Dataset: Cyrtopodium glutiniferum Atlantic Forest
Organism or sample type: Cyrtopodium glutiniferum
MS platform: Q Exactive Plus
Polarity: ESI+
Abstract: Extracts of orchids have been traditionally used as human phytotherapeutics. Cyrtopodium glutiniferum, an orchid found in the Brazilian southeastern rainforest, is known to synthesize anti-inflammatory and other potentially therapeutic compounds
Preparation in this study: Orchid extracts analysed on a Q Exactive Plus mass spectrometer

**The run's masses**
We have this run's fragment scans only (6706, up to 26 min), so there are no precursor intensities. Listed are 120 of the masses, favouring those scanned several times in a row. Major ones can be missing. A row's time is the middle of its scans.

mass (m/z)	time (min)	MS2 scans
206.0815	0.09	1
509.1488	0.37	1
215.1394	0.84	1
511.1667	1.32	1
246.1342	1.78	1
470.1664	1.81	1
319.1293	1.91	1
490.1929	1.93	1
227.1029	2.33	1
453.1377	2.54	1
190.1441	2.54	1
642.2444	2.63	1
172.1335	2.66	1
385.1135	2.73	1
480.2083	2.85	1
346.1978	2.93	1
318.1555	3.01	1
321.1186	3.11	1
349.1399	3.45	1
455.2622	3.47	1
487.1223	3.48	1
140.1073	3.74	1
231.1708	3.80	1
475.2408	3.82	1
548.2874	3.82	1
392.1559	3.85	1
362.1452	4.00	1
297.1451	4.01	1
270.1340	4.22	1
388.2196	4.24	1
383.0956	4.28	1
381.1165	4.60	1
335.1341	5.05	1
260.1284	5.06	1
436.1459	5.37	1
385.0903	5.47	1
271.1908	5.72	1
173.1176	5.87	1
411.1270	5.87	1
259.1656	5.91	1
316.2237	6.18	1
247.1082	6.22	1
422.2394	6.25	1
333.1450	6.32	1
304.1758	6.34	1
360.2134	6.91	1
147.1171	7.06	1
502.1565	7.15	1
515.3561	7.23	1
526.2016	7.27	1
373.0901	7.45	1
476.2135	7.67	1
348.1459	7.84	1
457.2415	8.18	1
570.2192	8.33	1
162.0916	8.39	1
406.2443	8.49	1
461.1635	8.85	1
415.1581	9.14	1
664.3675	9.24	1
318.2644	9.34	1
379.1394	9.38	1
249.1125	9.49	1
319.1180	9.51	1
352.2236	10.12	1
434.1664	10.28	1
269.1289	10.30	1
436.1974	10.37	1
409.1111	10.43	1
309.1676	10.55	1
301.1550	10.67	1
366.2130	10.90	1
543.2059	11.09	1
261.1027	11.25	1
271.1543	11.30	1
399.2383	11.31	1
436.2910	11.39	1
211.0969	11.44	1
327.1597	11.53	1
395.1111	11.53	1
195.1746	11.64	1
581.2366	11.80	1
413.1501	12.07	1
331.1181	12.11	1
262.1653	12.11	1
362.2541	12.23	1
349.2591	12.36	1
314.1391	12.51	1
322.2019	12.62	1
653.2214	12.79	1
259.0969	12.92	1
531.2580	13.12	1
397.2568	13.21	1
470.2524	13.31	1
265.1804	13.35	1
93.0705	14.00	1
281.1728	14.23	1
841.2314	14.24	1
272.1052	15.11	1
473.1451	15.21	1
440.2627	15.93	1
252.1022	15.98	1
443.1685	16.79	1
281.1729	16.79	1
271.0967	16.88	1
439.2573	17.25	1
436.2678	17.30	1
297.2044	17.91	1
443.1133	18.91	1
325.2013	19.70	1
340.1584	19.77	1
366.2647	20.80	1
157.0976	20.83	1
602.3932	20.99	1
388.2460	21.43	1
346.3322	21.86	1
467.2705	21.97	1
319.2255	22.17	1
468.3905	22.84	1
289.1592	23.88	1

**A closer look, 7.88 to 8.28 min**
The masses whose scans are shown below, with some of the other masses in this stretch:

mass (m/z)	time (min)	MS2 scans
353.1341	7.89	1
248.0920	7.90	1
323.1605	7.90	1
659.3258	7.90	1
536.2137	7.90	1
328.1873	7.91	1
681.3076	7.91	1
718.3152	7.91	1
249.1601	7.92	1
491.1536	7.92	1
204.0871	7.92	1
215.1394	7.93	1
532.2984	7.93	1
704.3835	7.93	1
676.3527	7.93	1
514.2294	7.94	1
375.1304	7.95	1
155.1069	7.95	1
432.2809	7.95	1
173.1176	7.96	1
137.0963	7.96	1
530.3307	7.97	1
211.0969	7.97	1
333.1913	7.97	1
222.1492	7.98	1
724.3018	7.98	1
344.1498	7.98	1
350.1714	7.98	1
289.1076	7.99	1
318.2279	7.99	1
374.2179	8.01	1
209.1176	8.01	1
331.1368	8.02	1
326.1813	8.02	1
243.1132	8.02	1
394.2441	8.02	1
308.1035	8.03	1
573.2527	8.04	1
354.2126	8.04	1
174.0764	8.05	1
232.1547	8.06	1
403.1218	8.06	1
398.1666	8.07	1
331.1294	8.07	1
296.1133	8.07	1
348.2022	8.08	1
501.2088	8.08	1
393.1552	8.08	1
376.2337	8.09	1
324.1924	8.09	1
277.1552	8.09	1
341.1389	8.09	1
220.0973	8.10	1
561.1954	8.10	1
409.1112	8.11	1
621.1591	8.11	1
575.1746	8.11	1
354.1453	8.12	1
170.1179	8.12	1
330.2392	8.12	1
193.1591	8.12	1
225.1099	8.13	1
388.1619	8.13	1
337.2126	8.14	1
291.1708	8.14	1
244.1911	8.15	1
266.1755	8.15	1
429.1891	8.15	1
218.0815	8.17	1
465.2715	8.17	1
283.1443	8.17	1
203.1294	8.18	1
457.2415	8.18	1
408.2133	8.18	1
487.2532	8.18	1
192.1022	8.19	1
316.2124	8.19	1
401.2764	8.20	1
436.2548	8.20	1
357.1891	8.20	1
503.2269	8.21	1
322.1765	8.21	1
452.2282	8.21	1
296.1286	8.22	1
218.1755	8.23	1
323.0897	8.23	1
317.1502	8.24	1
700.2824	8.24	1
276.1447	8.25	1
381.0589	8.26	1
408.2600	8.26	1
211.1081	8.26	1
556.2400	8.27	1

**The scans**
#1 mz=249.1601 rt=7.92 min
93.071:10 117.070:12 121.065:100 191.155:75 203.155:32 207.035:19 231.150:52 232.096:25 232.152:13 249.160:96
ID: Ion formula C14H21N2O2+; adduct and structure open.
Fragment ions:
- m/z 93.071 C7H9+ (C7H12N2O2 lost)
- m/z 117.070 C9H9+ (C5H12N2O2 lost)
- m/z 121.065 C8H9O+ (C6H12N2O lost)
- m/z 191.155 C12H19N2+ (C2H2O2 lost)
- m/z 203.155 C13H19N2+ (CH2O2 lost)
- m/z 231.150 C14H19N2O+ (H2O lost)
- m/z 249.160 C14H21N2O2+ (precursor)

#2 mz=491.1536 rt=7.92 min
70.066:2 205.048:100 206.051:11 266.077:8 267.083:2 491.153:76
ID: Ion C22H28NaO11+, likely [M+Na]+ of C22H28O11; structure open.
Fragment ions:
- m/z 205.048 C9H10NaO4+
- m/z 491.153 C22H28NaO11+ (precursor)
Structure candidates for C22H28O11 [M+Na]+, most likely first:
- COc1cc(C(=O)C(CO)Oc2c(OC)cc(C(O)C(O)CO)cc2OC)cc(OC)c1O (in silico) (0.19)
- not listed (0.81)

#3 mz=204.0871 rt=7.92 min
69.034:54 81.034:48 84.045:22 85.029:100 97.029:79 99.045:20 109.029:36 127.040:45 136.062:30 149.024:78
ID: Ion formula C8H14NO5+; adduct and structure open.
Fragment ions:
- m/z 69.034 C4H5O+ (C4H9NO4 lost)
- m/z 81.034 C5H5O+ (C3H9NO4 lost)
- m/z 84.045 C4H6NO+ (C4H8O4 lost)
- m/z 85.029 C4H5O2+ (C4H9NO3 lost)
- m/z 97.029 C5H5O2+ (C3H9NO3 lost)
- m/z 99.045 C5H7O2+ (C3H7NO3 lost)
- m/z 109.029 C6H5O2+
- m/z 127.040 C6H7O3+ (C2H7NO2 lost)

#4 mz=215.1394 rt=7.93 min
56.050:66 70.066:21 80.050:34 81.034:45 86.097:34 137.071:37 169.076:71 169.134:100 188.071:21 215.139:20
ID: Ion C10H19N2O3+, likely [M+H]+ of C10H18N2O3; structure open. Class: Carboxylic acids and derivatives.
Fragment ions:
- m/z 56.050 C3H6N+ (C7H13NO3 lost)
- m/z 70.066 C4H8N+ (C6H11NO3 lost)
- m/z 80.050 C5H6N+ (C5H13NO3 lost)
- m/z 81.034 C5H5O+ (C5H14N2O2 lost)
- m/z 86.097 C5H12N+ (C5H7NO3 lost)
- m/z 137.071 C7H9N2O+
- m/z 169.134 C9H17N2O+ (CH2O2 lost)
- m/z 215.139 C10H19N2O3+ (precursor)

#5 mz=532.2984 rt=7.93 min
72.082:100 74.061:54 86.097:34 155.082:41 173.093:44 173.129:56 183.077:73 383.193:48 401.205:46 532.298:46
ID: Ion C23H42N5O9+, likely [M+H]+ of C23H41N5O9; structure open. Class: Carboxylic acids and derivatives.
Fragment ions:
- m/z 72.082 C4H10N+
- m/z 74.061 C3H8NO+
- m/z 86.097 C5H12N+
- m/z 155.082 C7H11N2O2+
- m/z 173.093 C7H13N2O3+
- m/z 173.129 C8H17N2O2+
- m/z 183.077 C8H11N2O3+
- m/z 401.205 C17H29N4O7+ (C6H13NO2 lost)
- m/z 532.298 C23H42N5O9+ (precursor)

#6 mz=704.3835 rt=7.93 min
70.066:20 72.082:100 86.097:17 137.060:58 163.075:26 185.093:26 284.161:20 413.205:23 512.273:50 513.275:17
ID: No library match. No formula scored well. Low-mass fragments fit 86.097 C5H12N+, 72.082 C4H10N+, 70.066 C4H8N+. Possible markers: 86.097 (leucine or isoleucine immonium), 70.066 (proline immonium).

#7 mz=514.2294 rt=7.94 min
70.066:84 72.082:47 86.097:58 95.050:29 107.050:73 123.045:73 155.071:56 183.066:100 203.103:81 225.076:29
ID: Ion formula C24H36NO11+; adduct and structure open.
Fragment ions:
- m/z 95.050 C6H7O+
- m/z 107.050 C7H7O+
- m/z 123.045 C7H7O2+
- m/z 155.071 C8H11O3+
- m/z 183.066 C9H11O4+
- m/z 225.076 C11H13O5+

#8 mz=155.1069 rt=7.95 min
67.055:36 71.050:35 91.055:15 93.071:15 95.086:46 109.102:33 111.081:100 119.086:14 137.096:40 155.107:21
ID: Ion formula C9H15O2+; adduct and structure open.
Fragment ions:
- m/z 67.055 C5H7+ (C4H8O2 lost)
- m/z 71.050 C4H7O+ (C5H8O lost)
- m/z 91.055 C7H7+
- m/z 93.071 C7H9+ (C2H6O2 lost)
- m/z 95.086 C7H11+ (C2H4O2 lost)
- m/z 109.102 C8H13+ (CH2O2 lost)
- m/z 111.081 C7H11O+ (C2H4O lost)
- m/z 119.086 C9H11+ (2 H2O lost)
- m/z 137.096 C9H13O+ (H2O lost)
- m/z 155.107 C9H15O2+ (precursor)

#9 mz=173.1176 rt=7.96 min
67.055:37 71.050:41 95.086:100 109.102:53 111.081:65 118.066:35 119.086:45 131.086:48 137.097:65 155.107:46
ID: Precursor ion composition C9H17O3+; no structure assigned.
Fragment ions:
- m/z 67.055 C5H7+ (C4H10O3 lost)
- m/z 71.050 C4H7O+ (C5H10O2 lost)
- m/z 95.086 C7H11+ (C2H6O3 lost)
- m/z 109.102 C8H13+ (CH2O2 + H2O lost)
- m/z 111.081 C7H11O+ (C2H6O2 lost)
- m/z 119.086 C9H11+ (3 H2O lost)
- m/z 137.097 C9H13O+ (2 H2O lost)
- m/z 155.107 C9H15O2+ (H2O lost)

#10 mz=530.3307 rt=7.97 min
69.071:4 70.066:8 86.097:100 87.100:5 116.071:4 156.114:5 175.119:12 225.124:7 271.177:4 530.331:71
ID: Ion formula C23H44N7O7+; adduct and structure open.
Fragment ions:
- m/z 69.071 C5H9+
- m/z 70.066 C4H8N+
- m/z 86.097 C5H12N+
- m/z 116.071 C5H10NO2+
- m/z 156.114 C7H14N3O+
- m/z 175.119 C6H15N4O2+
- m/z 225.124 C11H17N2O3+
- m/z 271.177 C12H23N4O3+
- m/z 530.331 C23H44N7O7+ (precursor)

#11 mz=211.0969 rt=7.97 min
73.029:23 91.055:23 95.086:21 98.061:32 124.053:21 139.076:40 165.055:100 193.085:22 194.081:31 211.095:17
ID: Ion C11H15O4+, likely [M+H]+ of C11H14O4; structure open.
Fragment ions:
- m/z 73.029 C3H5O2+ (C8H10O2 lost)
- m/z 91.055 C7H7+ (C4H8O4 lost)
- m/z 95.086 C7H11+ (C4H4O4 lost)
- m/z 124.053 C7H8O2+•
- m/z 139.076 C8H11O2+ (C3H4O2 lost)
- m/z 165.055 C9H9O3+ (C2H6O lost)

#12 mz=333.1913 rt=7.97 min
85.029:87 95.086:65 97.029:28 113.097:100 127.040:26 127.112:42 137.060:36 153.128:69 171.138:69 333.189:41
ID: Ion formula C16H29O7+; adduct and structure open.
Fragment ions:
- m/z 85.029 C4H5O2+
- m/z 95.086 C7H11+
- m/z 97.029 C5H5O2+
- m/z 113.097 C7H13O+
- m/z 127.040 C6H7O3+
- m/z 127.112 C8H15O+
- m/z 137.060 C8H9O2+
- m/z 153.128 C10H17O+ (C6H12O6 lost)
- m/z 171.138 C10H19O2+ (C6H10O5 lost)
- m/z 333.189 C16H29O7+ (precursor)

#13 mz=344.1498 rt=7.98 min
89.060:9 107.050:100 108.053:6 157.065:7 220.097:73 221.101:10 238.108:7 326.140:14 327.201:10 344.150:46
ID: Ion formula C19H22NO5+; adduct and structure open.
Fragment ions:
- m/z 107.050 C7H7O+
- m/z 157.065 C11H9O+ (C8H13NO4 lost)
- m/z 220.097 C12H14NO3+ (C7H8O2 lost)
- m/z 238.108 C12H16NO4+ (C7H6O lost)
- m/z 326.140 C19H20NO4+ (H2O lost)
- m/z 344.150 C19H22NO5+ (precursor)

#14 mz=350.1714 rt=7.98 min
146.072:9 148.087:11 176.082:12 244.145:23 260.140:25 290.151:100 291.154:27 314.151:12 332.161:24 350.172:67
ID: Ion C17H24N3O5+, likely [M+H]+ of C17H23N3O5; structure open.
Fragment ions:
- m/z 146.072 C8H8N3+
- m/z 148.087 C8H10N3+
- m/z 176.082 C9H10N3O+ (C8H14O4 lost)
- m/z 244.145 C14H18N3O+ (C3H6O4 lost)
- m/z 260.140 C14H18N3O2+ (C3H6O3 lost)
- m/z 290.151 C15H20N3O3+ (C2H4O2 lost)
- m/z 314.151 C17H20N3O3+ (2 H2O lost)
- m/z 332.161 C17H22N3O4+ (H2O lost)
- m/z 350.172 C17H24N3O5+ (precursor)

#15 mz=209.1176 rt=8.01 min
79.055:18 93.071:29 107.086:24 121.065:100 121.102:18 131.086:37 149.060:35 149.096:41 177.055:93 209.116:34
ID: Ion formula C12H17O3+; adduct and structure open.
Fragment ions:
- m/z 79.055 C6H7+ (C6H10O3 lost)
- m/z 93.071 C7H9+ (C5H8O3 lost)
- m/z 107.086 C8H11+ (C4H6O3 lost)
- m/z 121.065 C8H9O+ (C4H8O2 lost)
- m/z 121.102 C9H13+ (C3H4O3 lost)
- m/z 131.086 C10H11+ (C2H6O3 lost)
- m/z 149.060 C9H9O2+ (C3H8O lost)
- m/z 149.096 C10H13O+ (C2H4O2 lost)
- m/z 209.116 C12H17O3+ (precursor)

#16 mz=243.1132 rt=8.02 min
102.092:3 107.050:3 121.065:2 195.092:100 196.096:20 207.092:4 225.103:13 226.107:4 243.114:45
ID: Ion formula C14H15N2O2+; adduct and structure open. Class: Harmala alkaloids.
Fragment ions:
- m/z 195.092 C13H11N2+ (CH4O2 lost)
- m/z 207.092 C14H11N2+ (2 H2O lost)
- m/z 225.103 C14H13N2O+ (H2O lost)
- m/z 243.114 C14H15N2O2+ (precursor)

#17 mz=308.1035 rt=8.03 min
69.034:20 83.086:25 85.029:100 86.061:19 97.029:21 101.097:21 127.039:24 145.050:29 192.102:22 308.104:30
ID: Level 4: C17H13N3O3 | [M+H]+.
Fragment ions:
- m/z 69.034 C4H5O+
- m/z 85.029 C4H5O2+
- m/z 97.029 C5H5O2+
- m/z 127.039 C6H7O3+ (C11H7N3 lost)
- m/z 308.104 C17H14N3O3+ (precursor)

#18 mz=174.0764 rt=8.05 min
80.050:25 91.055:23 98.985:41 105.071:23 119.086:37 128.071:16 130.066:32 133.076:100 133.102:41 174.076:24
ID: Best ion formula, uncertain: C7H12NO4+. Much of the strong signal is not assigned to this ion.

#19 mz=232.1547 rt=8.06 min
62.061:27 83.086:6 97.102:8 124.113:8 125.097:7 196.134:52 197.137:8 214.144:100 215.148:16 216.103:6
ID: Ion formula C11H22NO4+; adduct and structure open. Class: Hydroxy acids and derivatives.
Fragment ions:
- m/z 62.061 C2H8NO+ (C9H14O3 lost)
- m/z 83.086 C6H11+ (C5H11NO4 lost)
- m/z 97.102 C7H13+ (C4H9NO4 lost)
- m/z 124.113 C8H14N+ (C3H8O4 lost)
- m/z 125.097 C8H13O+ (C3H9NO3 lost)
- m/z 196.134 C11H18NO2+ (2 H2O lost)
- m/z 214.144 C11H20NO3+ (H2O lost)

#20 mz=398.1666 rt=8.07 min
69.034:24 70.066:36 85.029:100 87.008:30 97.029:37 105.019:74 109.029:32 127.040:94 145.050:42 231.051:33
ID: Ion formula C15H28NO11+; adduct and structure open.
Fragment ions:
- m/z 69.034 C4H5O+
- m/z 85.029 C4H5O2+
- m/z 87.008 C3H3O3+
- m/z 97.029 C5H5O2+
- m/z 105.019 C3H5O4+
- m/z 109.029 C6H5O2+
- m/z 127.040 C6H7O3+
- m/z 145.050 C6H9O4+

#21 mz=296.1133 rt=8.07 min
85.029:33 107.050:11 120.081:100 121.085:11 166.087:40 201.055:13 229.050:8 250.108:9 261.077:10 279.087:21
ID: Ion formula C14H18NO6+; adduct and structure open. Class: Carboxylic acids and derivatives.
Fragment ions:
- m/z 85.029 C4H5O2+
- m/z 107.050 C7H7O+ (C7H11NO5 lost)
- m/z 120.081 C8H10N+ (C6H8O6 lost)
- m/z 166.087 C9H12NO2+ (C5H6O4 lost)
- m/z 201.055 C12H9O3+
- m/z 229.050 C13H9O4+
- m/z 250.108 C13H16NO4+ (CH2O2 lost)
- m/z 261.077 C14H13O5+ (H2O + NH3 lost)
- m/z 279.087 C14H15O6+ (NH3 lost)

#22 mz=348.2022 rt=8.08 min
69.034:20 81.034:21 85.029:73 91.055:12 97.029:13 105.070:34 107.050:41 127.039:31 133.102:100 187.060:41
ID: Ion C16H30NO7+, likely [M+NH4]+ of C16H26O7; structure open. Class: Prenol lipids.
Fragment ions:
- m/z 69.034 C4H5O+
- m/z 81.034 C5H5O+
- m/z 85.029 C4H5O2+
- m/z 91.055 C7H7+
- m/z 97.029 C5H5O2+
- m/z 105.070 C8H9+
- m/z 107.050 C7H7O+
- m/z 127.039 C6H7O3+
- m/z 133.102 C10H13+
- m/z 187.060 C8H11O5+ (C8H19NO2 lost)

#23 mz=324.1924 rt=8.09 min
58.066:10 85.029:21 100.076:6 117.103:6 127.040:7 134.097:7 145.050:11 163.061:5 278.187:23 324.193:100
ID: Formula only (level 4): ion C16H26N3O4+; adduct uncertain.
Fragment ions:
- m/z 58.066 C3H8N+
- m/z 85.029 C4H5O2+
- m/z 100.076 C5H10NO+
- m/z 117.103 C5H13N2O+
- m/z 127.040 C6H7O3+ (C10H19N3O lost)
- m/z 134.097 C9H12N+ (C7H14N2O4 lost)
- m/z 145.050 C6H9O4+ (C10H17N3 lost)
- m/z 278.187 C15H24N3O2+ (CH2O2 lost)
- m/z 324.193 C16H26N3O4+ (precursor)

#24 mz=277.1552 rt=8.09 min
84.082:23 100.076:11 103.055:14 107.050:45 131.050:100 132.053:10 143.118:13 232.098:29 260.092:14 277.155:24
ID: Ion C15H21N2O3+, likely [M+H]+ of C15H20N2O3; structure open.
Fragment ions:
- m/z 84.082 C5H10N+ (C10H11NO3 lost)
- m/z 100.076 C5H10NO+ (C10H11NO2 lost)
- m/z 103.055 C8H7+ (C7H14N2O3 lost)
- m/z 107.050 C7H7O+ (C8H14N2O2 lost)
- m/z 131.050 C9H7O+ (C6H14N2O2 lost)
- m/z 143.118 C7H15N2O+ (C8H6O2 lost)
- m/z 232.098 C13H14NO3+ (C2H7N lost)
- m/z 277.155 C15H21N2O3+ (precursor)

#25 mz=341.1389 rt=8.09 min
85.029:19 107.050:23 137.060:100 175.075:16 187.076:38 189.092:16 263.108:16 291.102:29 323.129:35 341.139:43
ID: Ion formula C20H21O5+; adduct and structure open.
Fragment ions:
- m/z 85.029 C4H5O2+
- m/z 107.050 C7H7O+
- m/z 137.060 C8H9O2+
- m/z 175.075 C11H11O2+ (C9H10O3 lost)
- m/z 187.076 C12H11O2+ (C8H10O3 lost)
- m/z 189.092 C12H13O2+ (C8H8O3 lost)
- m/z 263.108 C18H15O2+ (C2H6O3 lost)
- m/z 323.129 C20H19O4+ (H2O lost)
- m/z 341.139 C20H21O5+ (precursor)

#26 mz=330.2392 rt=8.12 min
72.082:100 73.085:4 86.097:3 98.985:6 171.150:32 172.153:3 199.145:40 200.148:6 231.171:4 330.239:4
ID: Ion C16H32N3O4+, likely [M+H]+ of C16H31N3O4; structure open.
Fragment ions:
- m/z 72.082 C4H10N+
- m/z 171.150 C9H19N2O+ (C7H13NO3 lost)
- m/z 199.145 C10H19N2O2+ (C6H13NO2 lost)
- m/z 231.171 C11H23N2O3+ (C5H9NO lost)
- m/z 330.239 C16H32N3O4+ (precursor)
Structure candidates for C16H31N3O4 [M+H]+, most likely first:
- Val-Val-Leu, CC(C)CC(NC(=O)C(NC(=O)C(N)C(C)C)C(C)C)C(=O)O (0.09)
- Val-Val-Ile, CCC(C)C(NC(=O)C(NC(=O)C(N)C(C)C)C(C)C)C(=O)O (0.08)
- not listed (0.83)

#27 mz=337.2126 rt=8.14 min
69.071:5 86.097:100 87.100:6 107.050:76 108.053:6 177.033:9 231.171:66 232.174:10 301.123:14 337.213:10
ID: Ion C18H29N2O4+, likely [M+H]+ of C18H28N2O4; structure open. Class: Carboxylic acids and derivatives.
Fragment ions:
- m/z 69.071 C5H9+
- m/z 86.097 C5H12N+
- m/z 107.050 C7H7O+
- m/z 231.171 C11H23N2O3+ (C7H6O lost)
- m/z 337.213 C18H29N2O4+ (precursor)

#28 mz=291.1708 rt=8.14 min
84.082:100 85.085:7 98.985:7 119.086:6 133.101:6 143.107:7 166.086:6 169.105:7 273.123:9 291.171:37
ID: Ion formula C16H23N2O3+; adduct and structure open.
Fragment ions:
- m/z 84.082 C5H10N+
- m/z 119.086 C9H11+ (C7H12N2O3 lost)
- m/z 133.101 C10H13+ (C6H10N2O3 lost)
- m/z 143.107 C8H15O2+ (C8H8N2O lost)
- m/z 166.086 C9H12NO2+ (C7H11NO lost)
- m/z 291.171 C16H23N2O3+ (precursor)

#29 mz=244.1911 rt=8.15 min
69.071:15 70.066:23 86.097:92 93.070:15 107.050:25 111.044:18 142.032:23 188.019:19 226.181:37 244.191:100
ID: Ion formula C13H26NO3+; adduct and structure open.
Fragment ions:
- m/z 69.071 C5H9+ (C8H17NO3 lost)
- m/z 70.066 C4H8N+ (C9H18O3 lost)
- m/z 86.097 C5H12N+ (C8H14O3 lost)
- m/z 93.070 C7H9+
- m/z 107.050 C7H7O+
- m/z 111.044 C6H7O2+
- m/z 226.181 C13H24NO2+ (H2O lost)
- m/z 244.191 C13H26NO3+ (precursor)

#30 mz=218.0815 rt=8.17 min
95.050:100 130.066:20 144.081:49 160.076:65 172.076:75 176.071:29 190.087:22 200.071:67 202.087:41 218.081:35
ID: Ion formula C12H12NO3+; adduct and structure open.
Fragment ions:
- m/z 95.050 C6H7O+ (C6H5NO2 lost)
- m/z 130.066 C9H8N+ (C3H4O3 lost)
- m/z 144.081 C10H10N+ (C2H2O3 lost)
- m/z 160.076 C10H10NO+ (C2H2O2 lost)
- m/z 172.076 C11H10NO+ (CH2O2 lost)
- m/z 176.071 C10H10NO2+ (C2H2O lost)
- m/z 190.087 C11H12NO2+ (CO lost)
- m/z 200.071 C12H10NO2+ (H2O lost)
- m/z 218.081 C12H12NO3+ (precursor)

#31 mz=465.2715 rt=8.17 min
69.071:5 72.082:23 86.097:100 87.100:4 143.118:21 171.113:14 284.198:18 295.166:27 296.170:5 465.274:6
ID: Ion C23H37N4O6+, likely [M+H]+ of C23H36N4O6; structure open. Class: Polypeptides.
Fragment ions:
- m/z 69.071 C5H9+
- m/z 72.082 C4H10N+
- m/z 86.097 C5H12N+
- m/z 143.118 C7H15N2O+
- m/z 171.113 C8H15N2O2+
- m/z 284.198 C14H26N3O3+ (C9H11NO3 lost)
- m/z 295.166 C15H23N2O4+ (C8H14N2O2 lost)
- m/z 465.274 C23H37N4O6+ (precursor)

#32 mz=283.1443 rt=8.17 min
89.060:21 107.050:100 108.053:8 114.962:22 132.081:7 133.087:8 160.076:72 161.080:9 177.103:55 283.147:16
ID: Ion C17H19N2O2+, likely [M+H]+ of C17H18N2O2; structure open.
Fragment ions:
- m/z 107.050 C7H7O+ (C10H12N2O lost)
- m/z 132.081 C9H10N+ (C8H9NO2 lost)
- m/z 160.076 C10H10NO+ (C7H9NO lost)
- m/z 177.103 C10H13N2O+ (C7H6O lost)
- m/z 283.147 C17H19N2O2+ (precursor)
Structure candidates for C17H18N2O2 [M+H]+, most likely first:
- Oc1ccc(CNCCc2c[nH]c3ccc(O)cc23)cc1 (in silico) (0.14)
- not listed (0.86)

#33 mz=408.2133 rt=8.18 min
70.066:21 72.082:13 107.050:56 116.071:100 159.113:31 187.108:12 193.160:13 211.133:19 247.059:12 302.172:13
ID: Ion C20H30N3O6+, likely [M+H]+ of C20H29N3O6; structure open. Class: Carboxylic acids and derivatives.
Fragment ions:
- m/z 70.066 C4H8N+
- m/z 72.082 C4H10N+
- m/z 107.050 C7H7O+
- m/z 116.071 C5H10NO2+
- m/z 159.113 C7H15N2O2+
- m/z 187.108 C8H15N2O3+
- m/z 193.160 C13H21O+
- m/z 211.133 C12H19O3+ (C8H11N3O3 lost)
- m/z 302.172 C13H24N3O5+ (C7H6O lost)

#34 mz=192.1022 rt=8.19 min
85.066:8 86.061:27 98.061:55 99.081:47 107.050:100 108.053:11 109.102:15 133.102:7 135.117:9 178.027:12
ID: Ion formula C11H14NO2+; adduct and structure open.
Fragment ions:
- m/z 85.066 C5H9O+ (C6H5NO lost)
- m/z 86.061 C4H8NO+ (C7H6O lost)
- m/z 98.061 C5H8NO+ (C6H6O lost)
- m/z 99.081 C6H11O+ (C5H3NO lost)
- m/z 107.050 C7H7O+ (C4H7NO lost)
- m/z 109.102 C8H13+ (C3HNO2 lost)
- m/z 133.102 C10H13+ (CHNO2 lost)

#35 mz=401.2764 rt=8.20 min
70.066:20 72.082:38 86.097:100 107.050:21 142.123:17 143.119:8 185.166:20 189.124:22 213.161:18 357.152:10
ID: Ion C19H37N4O5+, likely [M+H]+ of C19H36N4O5; structure open. Class: Polypeptides.
Fragment ions:
- m/z 70.066 C4H8N+
- m/z 72.082 C4H10N+
- m/z 86.097 C5H12N+
- m/z 107.050 C7H7O+
- m/z 142.123 C8H16NO+
- m/z 143.119 C7H15N2O+
- m/z 185.166 C10H21N2O+
- m/z 189.124 C8H17N2O3+
- m/z 213.161 C11H21N2O2+ (C8H16N2O3 lost)

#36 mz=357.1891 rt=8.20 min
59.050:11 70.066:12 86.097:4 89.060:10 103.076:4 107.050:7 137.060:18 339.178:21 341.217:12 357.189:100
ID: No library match. No formula scored well. Low-mass fragments fit 107.050 C7H7O+, 103.076 C5H11O2+, 89.060 C4H9O2+, 86.097 C5H12N+, 70.066 C4H8N+, 59.050 C3H7O+. Possible markers: 89.060 (polyethylene glycol unit), 86.097 (leucine or isoleucine immonium), 70.066 (proline immonium).

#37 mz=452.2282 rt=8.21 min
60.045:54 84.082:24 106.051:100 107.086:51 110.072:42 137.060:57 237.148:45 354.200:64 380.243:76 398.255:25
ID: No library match. No formula scored well. Low-mass fragments fit 137.060 C8H9O2+, 110.072 C5H8N3+, 107.086 C8H11+, 106.051 C3H8NO3+, 84.082 C5H10N+. Possible markers: 110.072 (histidine immonium), 84.082 (lysine or pipecolate immonium).

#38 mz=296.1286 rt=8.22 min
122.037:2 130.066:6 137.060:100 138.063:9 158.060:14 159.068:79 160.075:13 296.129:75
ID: Ion C18H18NO3+, likely [M+H]+ of C18H17NO3; structure open.
Fragment ions:
- m/z 130.066 C9H8N+ (C9H10O3 lost)
- m/z 137.060 C8H9O2+ (C10H9NO lost)
- m/z 158.060 C10H8NO+ (C8H10O2 lost)
- m/z 159.068 C10H9NO+•
- m/z 296.129 C18H18NO3+ (precursor)

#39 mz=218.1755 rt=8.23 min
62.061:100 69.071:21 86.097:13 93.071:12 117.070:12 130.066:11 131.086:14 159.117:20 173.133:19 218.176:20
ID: Ion C11H24NO3+, likely [M+H]+ of C11H23NO3; structure open.
Fragment ions:
- m/z 62.061 C2H8NO+ (C9H16O2 lost)
- m/z 69.071 C5H9+ (C6H15NO3 lost)
- m/z 86.097 C5H12N+ (C6H12O3 lost)
- m/z 93.071 C7H9+
- m/z 117.070 C9H9+
- m/z 218.176 C11H24NO3+ (precursor)

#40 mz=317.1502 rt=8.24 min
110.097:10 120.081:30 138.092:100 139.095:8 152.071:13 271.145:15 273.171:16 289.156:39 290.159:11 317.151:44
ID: Ion formula C17H21N2O4+; adduct and structure open.
Fragment ions:
- m/z 110.097 C7H12N+
- m/z 120.081 C8H10N+ (C9H11NO4 lost)
- m/z 138.092 C8H12NO+ (C9H9NO3 lost)
- m/z 152.071 C8H10NO2+ (C9H11NO2 lost)
- m/z 271.145 C16H19N2O2+ (CH2O2 lost)
- m/z 289.156 C16H21N2O3+ (CO lost)
- m/z 317.151 C17H21N2O4+ (precursor)

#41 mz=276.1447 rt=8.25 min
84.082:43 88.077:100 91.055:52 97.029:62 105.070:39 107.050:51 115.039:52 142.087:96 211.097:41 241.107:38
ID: Best ion formula, uncertain: C12H22NO6+.
Fragment ions:
- m/z 91.055 C7H7+
- m/z 97.029 C5H5O2+ (C7H17NO4 lost)
- m/z 105.070 C8H9+
- m/z 107.050 C7H7O+
- m/z 115.039 C5H7O3+ (C7H15NO3 lost)
- m/z 241.107 C12H17O5+ (H2O + NH3 lost)

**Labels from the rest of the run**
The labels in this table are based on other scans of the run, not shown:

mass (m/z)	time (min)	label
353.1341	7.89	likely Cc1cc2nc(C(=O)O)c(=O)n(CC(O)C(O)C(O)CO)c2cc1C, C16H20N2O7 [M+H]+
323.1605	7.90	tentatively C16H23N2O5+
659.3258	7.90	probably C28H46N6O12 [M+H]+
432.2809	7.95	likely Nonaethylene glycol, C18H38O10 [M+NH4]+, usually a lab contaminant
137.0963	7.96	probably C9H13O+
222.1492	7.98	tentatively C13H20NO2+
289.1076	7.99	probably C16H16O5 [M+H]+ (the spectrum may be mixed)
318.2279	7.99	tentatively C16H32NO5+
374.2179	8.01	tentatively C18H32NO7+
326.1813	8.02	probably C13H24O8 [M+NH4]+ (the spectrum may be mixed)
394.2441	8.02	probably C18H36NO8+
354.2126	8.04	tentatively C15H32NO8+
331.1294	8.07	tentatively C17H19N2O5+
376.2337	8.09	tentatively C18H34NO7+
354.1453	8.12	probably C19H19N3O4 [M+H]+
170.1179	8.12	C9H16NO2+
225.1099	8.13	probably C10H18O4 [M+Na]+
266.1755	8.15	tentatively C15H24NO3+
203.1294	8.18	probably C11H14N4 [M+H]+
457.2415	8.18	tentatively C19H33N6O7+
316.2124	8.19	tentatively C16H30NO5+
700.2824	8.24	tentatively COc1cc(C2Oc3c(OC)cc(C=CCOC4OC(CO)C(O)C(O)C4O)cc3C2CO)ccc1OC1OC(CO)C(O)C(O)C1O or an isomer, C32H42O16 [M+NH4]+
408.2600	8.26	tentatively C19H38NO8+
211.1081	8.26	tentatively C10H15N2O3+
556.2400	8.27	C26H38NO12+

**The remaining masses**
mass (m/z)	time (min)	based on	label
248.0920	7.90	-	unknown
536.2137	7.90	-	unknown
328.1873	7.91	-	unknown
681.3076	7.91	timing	probably [M+Na]+ of the molecule that gives 659.3258 (C28H46N6O12)
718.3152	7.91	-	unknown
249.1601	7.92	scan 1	C14H21N2O2+
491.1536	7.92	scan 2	probably C22H28O11 [M+Na]+
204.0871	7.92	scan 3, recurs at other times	C8H14NO5+ (perhaps background, or a peak's tail)
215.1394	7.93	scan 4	probably C10H18N2O3 [M+H]+
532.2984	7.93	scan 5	probably C23H41N5O9 [M+H]+
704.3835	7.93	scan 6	unknown
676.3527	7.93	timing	probably [M+NH4]+ of the molecule that gives 659.3258 (C28H46N6O12)
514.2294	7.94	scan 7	C24H36NO11+
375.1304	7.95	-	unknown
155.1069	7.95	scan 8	C9H15O2+
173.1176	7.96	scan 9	C9H17O3+
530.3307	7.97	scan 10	C23H44N7O7+
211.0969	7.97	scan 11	probably C11H14O4 [M+H]+
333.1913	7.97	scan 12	C16H29O7+
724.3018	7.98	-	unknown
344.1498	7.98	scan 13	C19H22NO5+
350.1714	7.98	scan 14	probably C17H23N3O5 [M+H]+
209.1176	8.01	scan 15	C12H17O3+
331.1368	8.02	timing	probably [M+Na]+ of the molecule that gives 326.1813 (C13H24O8)
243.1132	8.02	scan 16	C14H15N2O2+
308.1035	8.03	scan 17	probably C17H13N3O3 [M+H]+
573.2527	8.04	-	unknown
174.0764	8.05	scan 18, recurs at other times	tentatively C7H12NO4+ (the spectrum may be mixed) (perhaps background, or a peak's tail)
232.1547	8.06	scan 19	C11H22NO4+
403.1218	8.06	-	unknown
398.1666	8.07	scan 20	C15H28NO11+
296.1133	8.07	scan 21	C14H18NO6+
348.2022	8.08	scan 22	probably C16H26O7 [M+NH4]+
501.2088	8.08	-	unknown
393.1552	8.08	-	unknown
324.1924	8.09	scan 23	C16H26N3O4+
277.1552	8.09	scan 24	probably C15H20N2O3 [M+H]+
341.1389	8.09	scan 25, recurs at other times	C20H21O5+ (perhaps background, or a peak's tail)
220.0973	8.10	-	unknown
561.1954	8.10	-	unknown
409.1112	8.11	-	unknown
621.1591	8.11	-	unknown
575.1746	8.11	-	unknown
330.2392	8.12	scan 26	probably C16H31N3O4 [M+H]+
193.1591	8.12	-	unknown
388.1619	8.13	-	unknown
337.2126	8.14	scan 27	probably C18H28N2O4 [M+H]+
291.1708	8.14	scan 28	C16H23N2O3+
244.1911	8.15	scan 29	C13H26NO3+
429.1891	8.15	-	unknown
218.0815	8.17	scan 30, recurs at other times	C12H12NO3+ (perhaps background, or a peak's tail)
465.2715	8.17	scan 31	probably C23H36N4O6 [M+H]+
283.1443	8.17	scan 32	probably C17H18N2O2 [M+H]+
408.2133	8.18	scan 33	probably C20H29N3O6 [M+H]+
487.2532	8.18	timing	probably [M+Na]+ of the molecule that gives 465.2715 (C23H36N4O6)
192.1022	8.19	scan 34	C11H14NO2+
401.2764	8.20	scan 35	probably C19H36N4O5 [M+H]+
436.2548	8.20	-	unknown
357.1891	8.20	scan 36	unknown
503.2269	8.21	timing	probably [M+K]+ of the molecule that gives 465.2715 (C23H36N4O6)
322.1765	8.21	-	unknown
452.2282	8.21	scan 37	unknown
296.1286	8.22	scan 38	probably C18H17NO3 [M+H]+
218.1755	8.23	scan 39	probably C11H23NO3 [M+H]+
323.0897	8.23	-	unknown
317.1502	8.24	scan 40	C17H21N2O4+
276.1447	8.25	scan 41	tentatively C12H22NO6+
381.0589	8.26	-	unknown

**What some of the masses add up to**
- At 7.90 min, 3 masses probably come from one molecule, C28H46N6O12: 659.3258 [M+H]+, 681.3076 [M+Na]+ and 676.3527 [M+NH4]+.
- At 8.02 min, 2 masses probably come from one molecule, C13H24O8: 326.1813 [M+NH4]+ and 331.1368 [M+Na]+.
- At 8.17 min, 3 masses probably come from one molecule, C23H36N4O6: 465.2715 [M+H]+, 487.2532 [M+Na]+ and 503.2269 [M+K]+.